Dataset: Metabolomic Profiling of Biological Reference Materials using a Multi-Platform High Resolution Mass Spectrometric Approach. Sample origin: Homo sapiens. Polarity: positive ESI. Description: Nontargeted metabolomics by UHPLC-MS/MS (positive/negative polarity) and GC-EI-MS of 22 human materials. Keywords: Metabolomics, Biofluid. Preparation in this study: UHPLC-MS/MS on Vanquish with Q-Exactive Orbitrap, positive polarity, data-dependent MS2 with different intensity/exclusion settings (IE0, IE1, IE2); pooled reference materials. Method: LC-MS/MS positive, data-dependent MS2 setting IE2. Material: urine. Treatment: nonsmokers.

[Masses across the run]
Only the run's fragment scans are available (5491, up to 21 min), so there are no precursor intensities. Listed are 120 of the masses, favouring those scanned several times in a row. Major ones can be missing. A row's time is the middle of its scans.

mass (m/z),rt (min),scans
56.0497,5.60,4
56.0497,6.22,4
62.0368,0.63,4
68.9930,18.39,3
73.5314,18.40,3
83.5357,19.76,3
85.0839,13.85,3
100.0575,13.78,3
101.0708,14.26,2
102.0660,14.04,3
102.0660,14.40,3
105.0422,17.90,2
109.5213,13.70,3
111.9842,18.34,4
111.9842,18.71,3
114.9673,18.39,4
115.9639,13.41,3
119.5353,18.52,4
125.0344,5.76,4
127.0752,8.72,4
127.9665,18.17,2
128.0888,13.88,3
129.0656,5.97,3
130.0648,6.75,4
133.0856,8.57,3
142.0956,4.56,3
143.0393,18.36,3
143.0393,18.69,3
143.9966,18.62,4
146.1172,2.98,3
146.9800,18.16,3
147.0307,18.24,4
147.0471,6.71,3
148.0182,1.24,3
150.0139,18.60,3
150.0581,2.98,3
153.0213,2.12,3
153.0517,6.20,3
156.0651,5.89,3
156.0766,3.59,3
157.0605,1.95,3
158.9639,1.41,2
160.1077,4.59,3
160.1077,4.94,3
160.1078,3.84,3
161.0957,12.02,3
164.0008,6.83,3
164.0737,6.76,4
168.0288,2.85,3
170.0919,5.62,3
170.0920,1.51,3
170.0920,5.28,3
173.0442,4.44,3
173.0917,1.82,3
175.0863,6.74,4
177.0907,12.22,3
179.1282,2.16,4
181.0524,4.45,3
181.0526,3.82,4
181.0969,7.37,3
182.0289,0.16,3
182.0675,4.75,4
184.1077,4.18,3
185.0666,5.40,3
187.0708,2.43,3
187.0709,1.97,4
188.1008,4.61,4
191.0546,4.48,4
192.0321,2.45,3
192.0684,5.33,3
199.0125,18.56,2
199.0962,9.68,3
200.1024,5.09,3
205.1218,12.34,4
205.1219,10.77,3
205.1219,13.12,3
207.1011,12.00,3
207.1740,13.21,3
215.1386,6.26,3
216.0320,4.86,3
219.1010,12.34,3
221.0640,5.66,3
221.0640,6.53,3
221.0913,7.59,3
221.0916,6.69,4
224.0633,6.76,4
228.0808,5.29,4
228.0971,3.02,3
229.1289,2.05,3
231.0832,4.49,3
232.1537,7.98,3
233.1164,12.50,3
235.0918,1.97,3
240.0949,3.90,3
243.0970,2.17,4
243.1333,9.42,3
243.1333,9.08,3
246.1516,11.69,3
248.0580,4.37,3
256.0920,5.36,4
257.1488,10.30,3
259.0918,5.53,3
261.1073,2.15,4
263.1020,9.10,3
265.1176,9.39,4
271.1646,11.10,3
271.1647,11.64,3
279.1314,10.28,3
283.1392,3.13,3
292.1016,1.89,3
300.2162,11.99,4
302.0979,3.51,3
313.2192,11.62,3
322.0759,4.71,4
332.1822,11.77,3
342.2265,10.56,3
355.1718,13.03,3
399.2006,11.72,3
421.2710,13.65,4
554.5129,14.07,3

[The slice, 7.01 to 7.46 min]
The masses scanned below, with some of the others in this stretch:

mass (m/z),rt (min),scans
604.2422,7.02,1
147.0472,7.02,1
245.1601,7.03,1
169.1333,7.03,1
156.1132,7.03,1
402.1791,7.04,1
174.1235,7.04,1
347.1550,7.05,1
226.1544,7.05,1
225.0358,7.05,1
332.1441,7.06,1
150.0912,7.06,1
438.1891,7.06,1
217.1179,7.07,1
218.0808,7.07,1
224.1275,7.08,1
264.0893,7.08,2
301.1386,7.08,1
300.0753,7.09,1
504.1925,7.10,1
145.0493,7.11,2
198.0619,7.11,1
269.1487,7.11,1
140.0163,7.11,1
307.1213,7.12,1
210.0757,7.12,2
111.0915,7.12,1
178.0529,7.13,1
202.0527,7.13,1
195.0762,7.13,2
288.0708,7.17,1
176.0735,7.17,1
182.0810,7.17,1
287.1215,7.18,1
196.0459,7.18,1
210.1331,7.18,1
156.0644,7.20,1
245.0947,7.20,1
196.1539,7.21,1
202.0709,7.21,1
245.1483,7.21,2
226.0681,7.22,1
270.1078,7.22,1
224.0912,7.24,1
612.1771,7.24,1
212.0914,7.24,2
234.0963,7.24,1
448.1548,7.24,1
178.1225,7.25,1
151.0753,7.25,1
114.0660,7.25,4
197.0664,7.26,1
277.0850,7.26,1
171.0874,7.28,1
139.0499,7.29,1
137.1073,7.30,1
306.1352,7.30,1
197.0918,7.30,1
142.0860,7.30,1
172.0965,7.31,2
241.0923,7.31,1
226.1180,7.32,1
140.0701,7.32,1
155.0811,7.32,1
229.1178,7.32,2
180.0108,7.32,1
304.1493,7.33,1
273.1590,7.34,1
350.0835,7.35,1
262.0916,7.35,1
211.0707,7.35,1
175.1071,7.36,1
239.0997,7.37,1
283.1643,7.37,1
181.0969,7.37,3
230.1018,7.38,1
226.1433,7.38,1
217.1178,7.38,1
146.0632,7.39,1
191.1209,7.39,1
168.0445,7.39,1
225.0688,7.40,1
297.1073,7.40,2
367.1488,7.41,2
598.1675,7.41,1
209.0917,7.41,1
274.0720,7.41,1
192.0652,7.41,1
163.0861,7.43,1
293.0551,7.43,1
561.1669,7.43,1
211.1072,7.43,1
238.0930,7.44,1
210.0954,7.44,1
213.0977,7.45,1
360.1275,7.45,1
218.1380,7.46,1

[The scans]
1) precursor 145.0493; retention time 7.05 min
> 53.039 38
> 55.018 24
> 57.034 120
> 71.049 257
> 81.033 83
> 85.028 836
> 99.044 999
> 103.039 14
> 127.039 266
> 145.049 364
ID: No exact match. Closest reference: Monomethyl glutaric acid, COC(=O)CCCC(=O)O ([M+H-H2O]+ 129.0546), shifted by +15.9949 (+O). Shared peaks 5, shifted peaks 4. That gives C6H9O4+. Probably an extra oxygen (hydroxylated or oxidized form); the site is not known. The link is tentative.
Peak formulas, by exact mass: 145.049 precursor; 127.039 C6H7O3+ loss of H2O; 99.044 C5H7O2+ loss of CH2O2; 85.028 C4H5O2+ loss of C2H4O2; 81.033 C5H5O+ loss of CH2O2 + H2O; 71.049 C4H7O+ loss of C2H2O3; 57.034 C3H5O+ loss of C3H4O3; 55.018 C3H3O+ loss of C3H6O3; 53.039 C4H5+ loss of C2H4O4

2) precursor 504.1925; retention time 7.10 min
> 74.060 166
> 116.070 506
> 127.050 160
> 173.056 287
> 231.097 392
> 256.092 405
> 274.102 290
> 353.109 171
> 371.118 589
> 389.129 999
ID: C19H30N5O11+; most likely C19H29N5O11 as [M+H]+. No structure assigned. Confidence 1.00.
Peak formulas, by exact mass: 389.129 C14H21N4O9+; 371.118 C14H19N4O8+; 353.109 C14H17N4O7+; 274.102 C10H16N3O6+; 256.092 C10H14N3O5+; 231.097 C9H15N2O5+; 173.056 C6H9N2O4+; 127.050 C5H7N2O2+; 116.070 C5H10NO2+; 74.060 C3H8NO+
Structure candidates for C19H29N5O11 [M+H]+, most likely first: CC(O)C(NC(=O)CNC(=O)C(N)CC(=O)O)C(=O)NC(CC(=O)O)C(=O)N1CCCC1C(=O)O (in silico) (0.10); none of these (0.90)

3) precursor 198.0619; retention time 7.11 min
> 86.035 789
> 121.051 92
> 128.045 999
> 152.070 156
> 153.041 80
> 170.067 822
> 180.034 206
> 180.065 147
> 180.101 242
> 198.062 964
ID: C6H8N5O3+; most likely C6H7N5O3 as [M+H]+. No structure assigned. Confidence 0.92.
Peak formulas, by exact mass: 198.062 precursor; 170.067 C5H8N5O2+ loss of CO; 153.041 C5H5N4O2+ loss of CH3NO; 128.045 C4H6N3O2+ loss of C2H2N2O; 121.051 C5H5N4+ loss of CH3NO3

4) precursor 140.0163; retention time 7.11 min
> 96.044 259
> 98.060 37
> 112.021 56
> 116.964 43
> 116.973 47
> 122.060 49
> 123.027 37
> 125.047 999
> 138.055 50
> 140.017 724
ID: Best ion formula, uncertain: C6H6NOS+. This spectrum alone may not be enough to confirm it.

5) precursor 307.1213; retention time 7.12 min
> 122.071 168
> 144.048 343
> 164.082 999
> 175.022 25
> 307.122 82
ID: C14H19N4O2S+; most likely C14H19N4O2S as [M]+. No structure assigned. Confidence 0.98.
Peak formulas, by exact mass: 307.122 precursor; 164.082 C8H10N3O+; 144.048 C6H10NOS+; 122.071 C6H8N3+
Structure candidates for C14H19N4O2S [M]+, most likely first: CC(=O)Nc1nc(C)ncc1C[n+]1csc(CCO)c1C (in silico) (0.20); CC(=O)OCCc1sc[n+](Cc2cnc(C)nc2N)c1C (0.09); CC(=O)Nc1ccc(C[n+]2csc(CCO)c2C)c(N)n1 (0.03); none of these (0.68)

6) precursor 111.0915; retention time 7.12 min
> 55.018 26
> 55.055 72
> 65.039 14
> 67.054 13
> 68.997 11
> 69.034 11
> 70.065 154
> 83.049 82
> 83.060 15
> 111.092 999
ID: Ion formula C6H11N2+; adduct and structure open. Confidence 1.00.
Peak formulas, by exact mass: 111.092 precursor; 83.060 C4H7N2+ loss of C2H4; 70.065 C4H8N+ loss of C2H3N; 67.054 C5H7+ loss of CH4N2; 65.039 C5H5+ loss of CH6N2; 55.055 C4H7+ loss of C2H4N2

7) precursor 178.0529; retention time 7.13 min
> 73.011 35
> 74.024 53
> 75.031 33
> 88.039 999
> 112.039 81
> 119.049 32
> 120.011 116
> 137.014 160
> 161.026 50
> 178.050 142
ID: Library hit: 2-amino-3-prop-2-enylsulfinylpropanoic acid; C6H11NO3S; [M+H]+; C=CCS(=O)CC(N)C(=O)O.
Peak formulas, by exact mass: 161.026 C6H9O3S+ loss of NH3; 120.011 C3H6NO2S+ loss of C3H6O; 88.039 C3H6NO2+ loss of C3H6OS; 74.024 C2H4NO2+; 73.011 C3H5S+

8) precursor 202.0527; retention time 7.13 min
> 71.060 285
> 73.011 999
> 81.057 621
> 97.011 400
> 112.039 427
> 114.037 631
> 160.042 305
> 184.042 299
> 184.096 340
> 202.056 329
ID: C8H12NO3S+; most likely C8H11NO3S as [M+H]+. No structure assigned. Confidence 0.83.
Peak formulas, by exact mass: 184.042 C8H10NO2S+ loss of H2O; 160.042 C6H10NO2S+ loss of C2H2O; 114.037 C5H8NS+ loss of C3H4O3; 112.039 C5H6NO2+ loss of C3H6OS; 97.011 C5H5S+; 73.011 C3H5S+
Structure candidates for C8H11NO3S [M+H]+, most likely first: penicillanic acid, CC1(C)SC2CC(=O)N2C1C(=O)O (0.14); COC(=O)C1C(C)SC2CC(=O)N21 (0.04); none of these (0.82)

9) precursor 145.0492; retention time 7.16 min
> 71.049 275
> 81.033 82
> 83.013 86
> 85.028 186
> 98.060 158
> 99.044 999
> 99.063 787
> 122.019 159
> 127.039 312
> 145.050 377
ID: Ion formula C6H9O4+; adduct and structure open. Confidence 1.00.
Peak formulas, by exact mass: 145.050 precursor; 127.039 C6H7O3+ loss of H2O; 99.044 C5H7O2+ loss of CH2O2; 85.028 C4H5O2+ loss of C2H4O2; 83.013 C4H3O2+ loss of C2H6O2; 81.033 C5H5O+ loss of CH2O2 + H2O; 71.049 C4H7O+ loss of C2H2O3

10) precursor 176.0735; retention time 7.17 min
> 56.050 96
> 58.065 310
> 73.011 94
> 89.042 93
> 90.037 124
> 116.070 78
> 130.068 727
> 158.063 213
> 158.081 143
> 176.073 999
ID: Ion formula C7H14NO2S+; adduct and structure open. Confidence 1.00.
Peak formulas, by exact mass: 176.073 precursor; 158.063 C7H12NOS+ loss of H2O; 130.068 C6H12NS+ loss of CH2O2; 116.070 C5H10NO2+ loss of C2H4S; 90.037 C3H8NS+ loss of C4H6O2; 89.042 C4H9S+ loss of C3H5NO2; 73.011 C3H5S+; 58.065 C3H8N+; 56.050 C3H6N+

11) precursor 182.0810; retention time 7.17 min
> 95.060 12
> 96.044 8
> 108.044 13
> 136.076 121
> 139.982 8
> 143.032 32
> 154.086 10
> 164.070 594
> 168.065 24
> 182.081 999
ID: Ion formula C9H12NO3+; adduct and structure open. Confidence 0.99.
Peak formulas, by exact mass: 182.081 precursor; 168.065 C8H10NO3+ loss of CH2; 164.070 C9H10NO2+ loss of H2O; 136.076 C8H10NO+ loss of CH2O2

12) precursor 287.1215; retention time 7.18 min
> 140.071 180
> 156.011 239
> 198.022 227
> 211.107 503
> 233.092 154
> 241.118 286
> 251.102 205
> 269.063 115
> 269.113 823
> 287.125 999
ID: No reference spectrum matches. No formula scored well.

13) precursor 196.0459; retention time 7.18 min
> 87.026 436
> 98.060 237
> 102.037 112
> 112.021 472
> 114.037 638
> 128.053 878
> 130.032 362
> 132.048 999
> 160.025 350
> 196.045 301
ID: C6H14NO2S2+; most likely C6H13NO2S2 as [M+H]+. No structure assigned. Confidence 0.81.
Peak formulas, by exact mass: 196.045 precursor; 160.025 C6H10NS2+ loss of 2 H2O; 132.048 C5H10NOS+ loss of CH4OS; 130.032 C5H8NOS+; 128.053 C6H10NS+; 114.037 C5H8NS+; 112.021 C5H6NS+; 102.037 C4H8NS+ loss of C2H6O2S; 98.060 C5H8NO+; 87.026 C4H7S+

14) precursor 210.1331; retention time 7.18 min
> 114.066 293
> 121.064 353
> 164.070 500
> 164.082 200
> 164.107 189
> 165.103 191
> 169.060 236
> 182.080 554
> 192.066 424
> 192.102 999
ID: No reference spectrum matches. No formula scored well. Small ions: 114.066 C4H8N3O+.

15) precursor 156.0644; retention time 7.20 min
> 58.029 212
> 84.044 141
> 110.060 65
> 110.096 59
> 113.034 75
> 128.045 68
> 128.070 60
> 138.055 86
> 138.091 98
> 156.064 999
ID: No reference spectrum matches. No formula scored well. Mass differences fit H2O to 138.055, CO to 128.070, CH2O2 to 110.060. Small ions: 138.055 C7H8NO2+, 128.070 C6H10NO2+, 113.034 C4H5N2O2+, 110.060 C6H8NO+, 84.044 C4H6NO+, 58.029 C2H4NO+. Possible markers: 84.044 (glutamate or glutamine fragment).

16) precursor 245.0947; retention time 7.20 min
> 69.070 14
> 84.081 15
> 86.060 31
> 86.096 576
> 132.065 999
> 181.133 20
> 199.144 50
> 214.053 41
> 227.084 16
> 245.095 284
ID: C10H17N2O3S+; most likely C10H16N2O3S as [M+H]+. No structure assigned. Confidence 0.75.
Peak formulas, by exact mass: 245.095 precursor; 214.053 C9H12NO3S+ loss of CH5N; 132.065 C5H10NO3+; 86.096 C5H12N+

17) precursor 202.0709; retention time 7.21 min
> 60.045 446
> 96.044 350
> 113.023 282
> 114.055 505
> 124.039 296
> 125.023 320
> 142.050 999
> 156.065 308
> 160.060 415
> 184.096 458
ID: Ion formula C8H12NO5+; adduct and structure open. Confidence 1.00.
Peak formulas, by exact mass: 160.060 C6H10NO4+ loss of C2H2O; 156.065 C7H10NO3+ loss of CH2O2; 142.050 C6H8NO3+ loss of C2H4O2; 125.023 C6H5O3+ loss of C2H7NO2; 124.039 C6H6NO2+ loss of C2H6O3; 114.055 C5H8NO2+ loss of C3H4O3; 113.023 C5H5O3+ loss of C3H7NO2; 96.044 C5H6NO+; 60.045 C2H6NO+
Structure candidates, most likely first: CC(=O)NC1C(=O)OC(CO)C(O)C1O as [M+H-H2O]+ (0.29); CC(=O)NC1=CC(O)C(CO)OC1=O as [M+H]+ (0.12); CC(=O)NC1C2OCC(O2)C2OC12O as [M+H]+ (0.05); none of these (0.54)

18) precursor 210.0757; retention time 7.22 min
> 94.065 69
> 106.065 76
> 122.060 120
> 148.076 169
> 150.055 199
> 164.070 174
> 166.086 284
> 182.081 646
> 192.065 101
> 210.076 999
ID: C10H12NO4+; most likely C10H11NO4 as [M+H]+. No structure assigned. Confidence 0.89.
Peak formulas, by exact mass: 210.076 precursor; 192.065 C10H10NO3+ loss of H2O; 182.081 C9H12NO3+ loss of CO; 166.086 C9H12NO2+ loss of CO2; 164.070 C9H10NO2+ loss of CH2O2; 150.055 C8H8NO2+ loss of C2H4O2; 148.076 C9H10NO+ loss of CH2O3; 122.060 C7H8NO+ loss of C3H4O3; 106.065 C7H8N+; 94.065 C6H8N+

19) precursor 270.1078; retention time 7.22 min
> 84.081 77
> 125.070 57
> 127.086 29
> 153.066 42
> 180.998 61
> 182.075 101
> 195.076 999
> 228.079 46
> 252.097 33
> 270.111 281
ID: C11H16N3O5+; most likely C11H15N3O5 as [M+H]+. No structure assigned. Confidence 0.95.
Peak formulas, by exact mass: 195.076 C9H11N2O3+ loss of C2H5NO2; 153.066 C7H9N2O2+; 125.070 C6H9N2O+; 84.081 C5H10N+
Structure candidates for C11H15N3O5 [M+H]+, most likely first: O=C(O)CNC(=O)CC1NC(=O)C2CCCN2C1=O (in silico) (0.16); none of these (0.84)

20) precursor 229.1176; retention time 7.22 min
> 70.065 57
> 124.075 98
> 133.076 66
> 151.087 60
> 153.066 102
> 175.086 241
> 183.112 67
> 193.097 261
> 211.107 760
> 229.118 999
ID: C10H17N2O4+; most likely C10H16N2O4 as [M+H]+. No structure assigned. Confidence 0.94.
Peak formulas, by exact mass: 229.118 precursor; 211.107 C10H15N2O3+ loss of H2O; 193.097 C10H13N2O2+ loss of 2 H2O; 183.112 C9H15N2O2+ loss of CH2O2; 175.086 C10H11N2O+ loss of 3 H2O; 153.066 C7H9N2O2+ loss of C3H8O2; 151.087 C8H11N2O+ loss of C2H6O3; 133.076 C8H9N2+; 124.075 C7H10NO+; 70.065 C4H8N+

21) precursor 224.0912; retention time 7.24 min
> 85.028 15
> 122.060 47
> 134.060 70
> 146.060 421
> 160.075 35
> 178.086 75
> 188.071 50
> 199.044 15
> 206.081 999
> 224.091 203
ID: C11H14NO4+; most likely C11H13NO4 as [M+H]+. No structure assigned. Confidence 0.87.
Peak formulas, by exact mass: 224.091 precursor; 206.081 C11H12NO3+ loss of H2O; 188.071 C11H10NO2+ loss of 2 H2O; 178.086 C10H12NO2+ loss of CH2O2; 146.060 C9H8NO+ loss of C2H6O3; 134.060 C8H8NO+ loss of C3H6O3; 122.060 C7H8NO+

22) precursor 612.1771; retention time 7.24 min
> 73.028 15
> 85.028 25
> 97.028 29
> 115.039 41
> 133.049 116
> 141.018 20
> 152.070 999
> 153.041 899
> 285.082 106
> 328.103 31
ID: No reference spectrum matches. No formula scored well. Small ions: 152.070 C8H10NO2+, 133.049 C5H9O4+.

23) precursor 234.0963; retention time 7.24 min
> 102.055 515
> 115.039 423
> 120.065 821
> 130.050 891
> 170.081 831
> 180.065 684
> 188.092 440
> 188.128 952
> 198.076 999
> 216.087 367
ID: C9H16NO6+; most likely C9H15NO6 as [M+H]+. No structure assigned. Confidence 0.98.
Peak formulas, by exact mass: 216.087 C9H14NO5+ loss of H2O; 198.076 C9H12NO4+ loss of 2 H2O; 188.092 C8H14NO4+ loss of CH2O2; 180.065 C9H10NO3+ loss of 3 H2O; 170.081 C8H12NO3+ loss of CH2O2 + H2O; 130.050 C5H8NO3+; 120.065 C4H10NO3+; 115.039 C5H7O3+; 102.055 C4H8NO2+
Structure candidates for C9H15NO6 [M+H]+, most likely first: CC(O)C(NC(=O)CCCC(=O)O)C(=O)O (in silico) (0.19); CC(CC(=O)O)C(=O)NC(C(=O)O)C(C)O (0.07); none of these (0.74)

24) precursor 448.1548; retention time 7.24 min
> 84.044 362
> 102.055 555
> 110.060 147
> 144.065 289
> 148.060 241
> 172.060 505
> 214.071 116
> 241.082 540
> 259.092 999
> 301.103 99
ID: C17H26N3O11+; most likely C17H25N3O11 as [M+H]+. No structure assigned. Confidence 0.96.
Peak formulas, by exact mass: 301.103 C12H17N2O7+; 259.092 C10H15N2O6+; 241.082 C10H13N2O5+; 214.071 C9H12NO5+; 172.060 C7H10NO4+; 148.060 C5H10NO4+; 144.065 C6H10NO3+; 110.060 C6H8NO+; 102.055 C4H8NO2+; 84.044 C4H6NO+
Structure candidates for C17H25N3O11 [M+H]+, most likely first: CC(=O)NC(CCC(=O)O)C(=O)NC(CCC(=O)O)C(=O)NC(CCC(=O)O)C(=O)O (in silico) (0.20); none of these (0.80)

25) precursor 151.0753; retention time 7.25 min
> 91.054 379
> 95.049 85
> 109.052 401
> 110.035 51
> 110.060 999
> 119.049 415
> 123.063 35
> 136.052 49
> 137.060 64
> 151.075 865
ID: Ion formula C9H11O2+; adduct and structure open.

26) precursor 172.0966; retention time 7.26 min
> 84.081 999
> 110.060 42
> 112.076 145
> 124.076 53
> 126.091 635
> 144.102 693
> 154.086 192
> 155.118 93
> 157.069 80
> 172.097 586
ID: Ion formula C8H14NO3+; adduct and structure open. Confidence 1.00.
Peak formulas, by exact mass: 172.097 precursor; 154.086 C8H12NO2+ loss of H2O; 144.102 C7H14NO2+ loss of CO; 126.091 C7H12NO+ loss of CH2O2; 124.076 C7H10NO+ loss of CH4O2; 112.076 C6H10NO+ loss of C2H4O2; 110.060 C6H8NO+ loss of C2H6O2; 84.081 C5H10N+ loss of C3H4O3

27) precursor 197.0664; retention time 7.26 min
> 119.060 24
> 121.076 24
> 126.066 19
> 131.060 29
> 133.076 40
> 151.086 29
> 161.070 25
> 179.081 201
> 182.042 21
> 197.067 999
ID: Best ion formula, uncertain: C7H9N4O3+. This ion alone may not settle the call.

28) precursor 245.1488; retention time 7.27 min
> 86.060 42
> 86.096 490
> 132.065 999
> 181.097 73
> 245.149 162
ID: [M+H]+ of C11H20N2O4; probably CC(C)CC(N)C(=O)N1CC(O)CC1C(=O)O or a near isomer. Confidence 0.70.
Peak formulas, by exact mass: 245.149 precursor; 181.097 C9H13N2O2+; 132.065 C5H10NO3+; 86.096 C5H12N+; 86.060 C4H8NO+

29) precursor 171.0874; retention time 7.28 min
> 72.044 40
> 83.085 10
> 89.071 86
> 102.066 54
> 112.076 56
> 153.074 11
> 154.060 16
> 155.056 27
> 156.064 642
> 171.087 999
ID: Ion formula C6H11N4O2+; adduct and structure open. Confidence 1.00.
Peak formulas, by exact mass: 171.087 precursor; 156.064 C5H8N4O2+•; 155.056 C5H7N4O2+ loss of CH4; 102.066 C3H8N3O+ loss of C3H3NO; 89.071 C3H9N2O+ loss of C3H2N2O; 72.044 C3H6NO+ loss of C3H5N3O

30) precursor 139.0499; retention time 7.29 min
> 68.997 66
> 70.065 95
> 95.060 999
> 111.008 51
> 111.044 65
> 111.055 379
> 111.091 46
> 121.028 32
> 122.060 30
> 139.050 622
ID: C6H7N2O2+; most likely C6H6N2O2 as [M+H]+. No structure assigned. Confidence 0.98.
Peak formulas, by exact mass: 139.050 precursor; 111.055 C5H7N2O+ loss of CO; 95.060 C5H7N2+ loss of CO2; 68.997 C3HO2+ loss of C3H6N2

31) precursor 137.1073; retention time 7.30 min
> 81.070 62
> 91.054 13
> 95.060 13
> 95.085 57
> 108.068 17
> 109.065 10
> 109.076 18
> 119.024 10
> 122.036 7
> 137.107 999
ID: Ion formula C8H13N2+; adduct and structure open. Confidence 0.99.
Peak formulas, by exact mass: 137.107 precursor; 109.076 C6H9N2+ loss of C2H4; 108.068 C6H8N2+•; 95.085 C7H11+ loss of CH2N2; 95.060 C5H7N2+ loss of C3H6; 91.054 C7H7+ loss of CH6N2; 81.070 C6H9+ loss of C2H4N2

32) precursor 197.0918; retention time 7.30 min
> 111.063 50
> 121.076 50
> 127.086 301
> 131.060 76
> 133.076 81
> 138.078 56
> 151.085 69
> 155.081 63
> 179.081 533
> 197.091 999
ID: C9H13N2O3+; most likely C9H12N2O3 as [M+H]+. No structure assigned. Confidence 0.72.
Peak formulas, by exact mass: 197.091 precursor; 179.081 C9H11N2O2+ loss of H2O; 155.081 C7H11N2O2+ loss of C2H2O; 151.085 C8H11N2O+ loss of CH2O2; 138.078 C7H10N2O+•; 133.076 C8H9N2+ loss of CH2O2 + H2O; 131.060 C8H7N2+; 127.086 C6H11N2O+ loss of C3H2O2; 121.076 C7H9N2+ loss of C2H4O3

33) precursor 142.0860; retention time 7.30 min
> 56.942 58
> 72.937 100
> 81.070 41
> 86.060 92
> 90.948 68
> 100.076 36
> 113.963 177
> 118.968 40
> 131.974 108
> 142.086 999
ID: Best ion formula, uncertain: C7H12NO2+.

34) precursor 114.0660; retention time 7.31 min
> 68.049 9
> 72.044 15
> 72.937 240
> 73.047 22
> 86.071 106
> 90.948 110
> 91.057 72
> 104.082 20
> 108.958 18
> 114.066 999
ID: Best ion formula, uncertain: C4H8N3O+. Possibly formed in the source.

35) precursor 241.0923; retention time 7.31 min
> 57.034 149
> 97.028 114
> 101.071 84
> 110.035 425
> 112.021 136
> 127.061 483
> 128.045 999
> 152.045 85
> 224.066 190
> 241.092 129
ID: Ion formula C9H13N4O4+; adduct and structure open. Confidence 1.00.
Peak formulas, by exact mass: 241.092 precursor; 224.066 C9H10N3O4+ loss of NH3; 152.045 C6H6N3O2+ loss of C3H7NO2; 128.045 C4H6N3O2+; 127.061 C4H7N4O+; 110.035 C4H4N3O+; 101.071 C4H9N2O+; 97.028 C5H5O2+; 57.034 C3H5O+

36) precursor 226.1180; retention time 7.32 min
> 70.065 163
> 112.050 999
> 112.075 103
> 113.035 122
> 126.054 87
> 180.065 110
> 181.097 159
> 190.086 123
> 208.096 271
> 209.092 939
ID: Best ion formula, uncertain: C10H16N3O3+. Confidence 0.63.
Peak formulas, by exact mass: 209.092 C10H13N2O3+ loss of NH3; 181.097 C9H13N2O2+ loss of CH3NO; 180.065 C9H10NO3+ loss of CH6N2; 126.054 C6H8NO2+; 113.035 C4H5N2O2+; 112.075 C6H10NO+; 112.050 C4H6N3O+; 70.065 C4H8N+

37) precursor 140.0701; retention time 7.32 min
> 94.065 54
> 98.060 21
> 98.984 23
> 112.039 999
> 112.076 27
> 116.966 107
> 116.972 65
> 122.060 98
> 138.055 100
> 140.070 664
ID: Ion formula C7H10NO2+; adduct and structure open. A better scan would help confirm this. Confidence 0.97.
Peak formulas, by exact mass: 140.070 precursor; 122.060 C7H8NO+ loss of H2O; 112.039 C5H6NO2+ loss of C2H4; 94.065 C6H8N+ loss of CH2O2

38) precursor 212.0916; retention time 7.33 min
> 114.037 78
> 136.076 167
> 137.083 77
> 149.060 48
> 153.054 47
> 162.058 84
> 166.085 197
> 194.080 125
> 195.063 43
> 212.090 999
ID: C10H14NO4+; most likely C10H13NO4 as [M+H]+. No structure assigned.

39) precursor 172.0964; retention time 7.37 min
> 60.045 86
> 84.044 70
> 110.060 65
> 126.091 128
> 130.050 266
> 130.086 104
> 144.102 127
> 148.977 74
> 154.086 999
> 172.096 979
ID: C8H14NO3+; most likely C8H13NO3 as [M+H]+. No structure assigned. Confidence 0.81.
Peak formulas, by exact mass: 172.096 precursor; 154.086 C8H12NO2+ loss of H2O; 144.102 C7H14NO2+ loss of CO; 130.086 C6H12NO2+ loss of C2H2O; 130.050 C5H8NO3+ loss of C3H6; 126.091 C7H12NO+ loss of CH2O2; 110.060 C6H8NO+ loss of C2H6O2; 84.044 C4H6NO+ loss of C4H8O2; 60.045 C2H6NO+

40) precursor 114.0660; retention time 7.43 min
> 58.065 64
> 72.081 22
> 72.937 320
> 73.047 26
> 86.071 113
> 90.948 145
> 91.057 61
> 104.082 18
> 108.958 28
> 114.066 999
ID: Best ion formula, uncertain: C4H8N3O+. This spectrum alone may not be enough to confirm it.

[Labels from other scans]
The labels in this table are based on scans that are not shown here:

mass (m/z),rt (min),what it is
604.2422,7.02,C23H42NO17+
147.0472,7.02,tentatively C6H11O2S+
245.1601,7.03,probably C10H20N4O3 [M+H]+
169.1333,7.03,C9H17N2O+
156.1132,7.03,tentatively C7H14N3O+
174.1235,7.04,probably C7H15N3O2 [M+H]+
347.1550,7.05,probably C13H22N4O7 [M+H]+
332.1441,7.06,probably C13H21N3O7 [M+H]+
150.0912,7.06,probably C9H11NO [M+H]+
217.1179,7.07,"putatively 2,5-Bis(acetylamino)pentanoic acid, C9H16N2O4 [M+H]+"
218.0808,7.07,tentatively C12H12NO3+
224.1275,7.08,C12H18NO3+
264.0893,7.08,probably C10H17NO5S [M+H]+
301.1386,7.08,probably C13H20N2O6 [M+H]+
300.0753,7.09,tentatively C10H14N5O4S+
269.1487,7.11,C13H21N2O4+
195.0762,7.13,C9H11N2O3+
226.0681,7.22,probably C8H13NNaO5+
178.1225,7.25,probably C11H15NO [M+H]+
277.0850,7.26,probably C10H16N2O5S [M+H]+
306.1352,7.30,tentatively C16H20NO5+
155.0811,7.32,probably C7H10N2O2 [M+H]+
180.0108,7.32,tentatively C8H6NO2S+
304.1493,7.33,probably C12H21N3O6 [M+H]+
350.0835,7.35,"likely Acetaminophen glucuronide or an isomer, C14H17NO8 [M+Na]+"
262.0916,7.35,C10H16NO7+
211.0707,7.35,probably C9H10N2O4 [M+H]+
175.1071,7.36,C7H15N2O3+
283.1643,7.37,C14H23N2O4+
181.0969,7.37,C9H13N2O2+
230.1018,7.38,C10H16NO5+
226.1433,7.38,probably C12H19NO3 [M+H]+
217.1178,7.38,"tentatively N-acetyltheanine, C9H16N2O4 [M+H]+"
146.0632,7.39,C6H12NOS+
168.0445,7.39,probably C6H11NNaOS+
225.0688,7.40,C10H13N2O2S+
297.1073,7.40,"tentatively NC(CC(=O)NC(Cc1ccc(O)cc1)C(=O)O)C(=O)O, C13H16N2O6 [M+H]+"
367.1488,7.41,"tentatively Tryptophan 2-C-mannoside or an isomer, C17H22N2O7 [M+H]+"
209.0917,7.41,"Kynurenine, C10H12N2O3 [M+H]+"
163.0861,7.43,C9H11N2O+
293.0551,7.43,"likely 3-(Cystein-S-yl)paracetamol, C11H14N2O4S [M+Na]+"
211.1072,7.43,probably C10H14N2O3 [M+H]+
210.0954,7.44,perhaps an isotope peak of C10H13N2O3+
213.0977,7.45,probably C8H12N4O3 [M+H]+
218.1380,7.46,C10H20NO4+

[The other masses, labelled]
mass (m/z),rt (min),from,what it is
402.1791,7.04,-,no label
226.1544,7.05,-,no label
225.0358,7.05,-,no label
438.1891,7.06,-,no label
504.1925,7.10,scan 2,probably C19H29N5O11 [M+H]+
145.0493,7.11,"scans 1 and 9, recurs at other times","C6H9O4+ (perhaps background, or a peak's tail)"
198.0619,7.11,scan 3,probably C6H7N5O3 [M+H]+
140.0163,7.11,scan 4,tentatively C6H6NOS+
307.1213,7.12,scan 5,probably C14H19N4O2S [M]+
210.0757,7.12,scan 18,probably C10H11NO4 [M+H]+
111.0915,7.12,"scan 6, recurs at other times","C6H11N2+ (perhaps background, or a peak's tail)"
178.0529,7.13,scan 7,"putatively 2-amino-3-prop-2-enylsulfinylpropanoic acid, C6H11NO3S [M+H]+"
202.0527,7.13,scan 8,probably C8H11NO3S [M+H]+
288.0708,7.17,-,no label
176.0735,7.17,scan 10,C7H14NO2S+
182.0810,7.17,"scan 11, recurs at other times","C9H12NO3+ (perhaps background, or a peak's tail)"
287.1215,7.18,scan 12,no label
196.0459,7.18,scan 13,probably C6H13NO2S2 [M+H]+
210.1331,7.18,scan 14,no label
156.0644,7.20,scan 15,no label
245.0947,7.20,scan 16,probably C10H16N2O3S [M+H]+
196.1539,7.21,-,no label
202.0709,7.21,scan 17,C8H12NO5+
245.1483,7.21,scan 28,"likely CC(C)CC(N)C(=O)N1CC(O)CC1C(=O)O or an isomer, C11H20N2O4 [M+H]+"
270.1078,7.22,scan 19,probably C11H15N3O5 [M+H]+
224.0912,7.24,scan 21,probably C11H13NO4 [M+H]+
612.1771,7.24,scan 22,no label
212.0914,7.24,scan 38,probably C10H13NO4 [M+H]+
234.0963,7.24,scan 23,probably C9H15NO6 [M+H]+
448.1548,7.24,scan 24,probably C17H25N3O11 [M+H]+
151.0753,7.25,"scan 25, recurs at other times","probably C9H11O2+ (perhaps background, or a peak's tail)"
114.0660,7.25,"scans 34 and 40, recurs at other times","tentatively C4H8N3O+ (perhaps background, or a peak's tail)"
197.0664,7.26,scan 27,tentatively C7H9N4O3+
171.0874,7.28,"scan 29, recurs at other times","C6H11N4O2+ (perhaps background, or a peak's tail)"
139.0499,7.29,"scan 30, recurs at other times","probably C6H6N2O2 [M+H]+ (perhaps background, or a peak's tail)"
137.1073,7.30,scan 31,C8H13N2+
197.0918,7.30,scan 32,probably C9H12N2O3 [M+H]+
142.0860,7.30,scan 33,tentatively C7H12NO2+
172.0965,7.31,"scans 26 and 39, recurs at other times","probably C8H13NO3 [M+H]+ (perhaps background, or a peak's tail)"
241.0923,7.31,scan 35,C9H13N4O4+
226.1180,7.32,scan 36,tentatively C10H16N3O3+
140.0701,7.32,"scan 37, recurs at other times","probably C7H10NO2+ (perhaps background, or a peak's tail)"
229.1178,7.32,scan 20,probably C10H16N2O4 [M+H]+
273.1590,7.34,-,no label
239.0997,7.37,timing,probably [M+Na]+ of the molecule that gives 217.1178 (tentatively N-acetyltheanine)
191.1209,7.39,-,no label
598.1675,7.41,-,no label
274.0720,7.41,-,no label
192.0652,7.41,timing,probably [M+H-NH3]+ of the molecule that gives 209.0917 (Kynurenine)
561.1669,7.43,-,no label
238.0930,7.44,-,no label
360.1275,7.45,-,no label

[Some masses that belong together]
- At 7.38 min, 2 masses probably come from one molecule, tentatively N-acetyltheanine (C9H16N2O4): 217.1178 [M+H]+ and 239.0997 [M+Na]+.
- At 7.41 min, 2 masses probably come from one molecule, Kynurenine (C10H12N2O3): 209.0917 [M+H]+ and 192.0652 [M+H-NH3]+.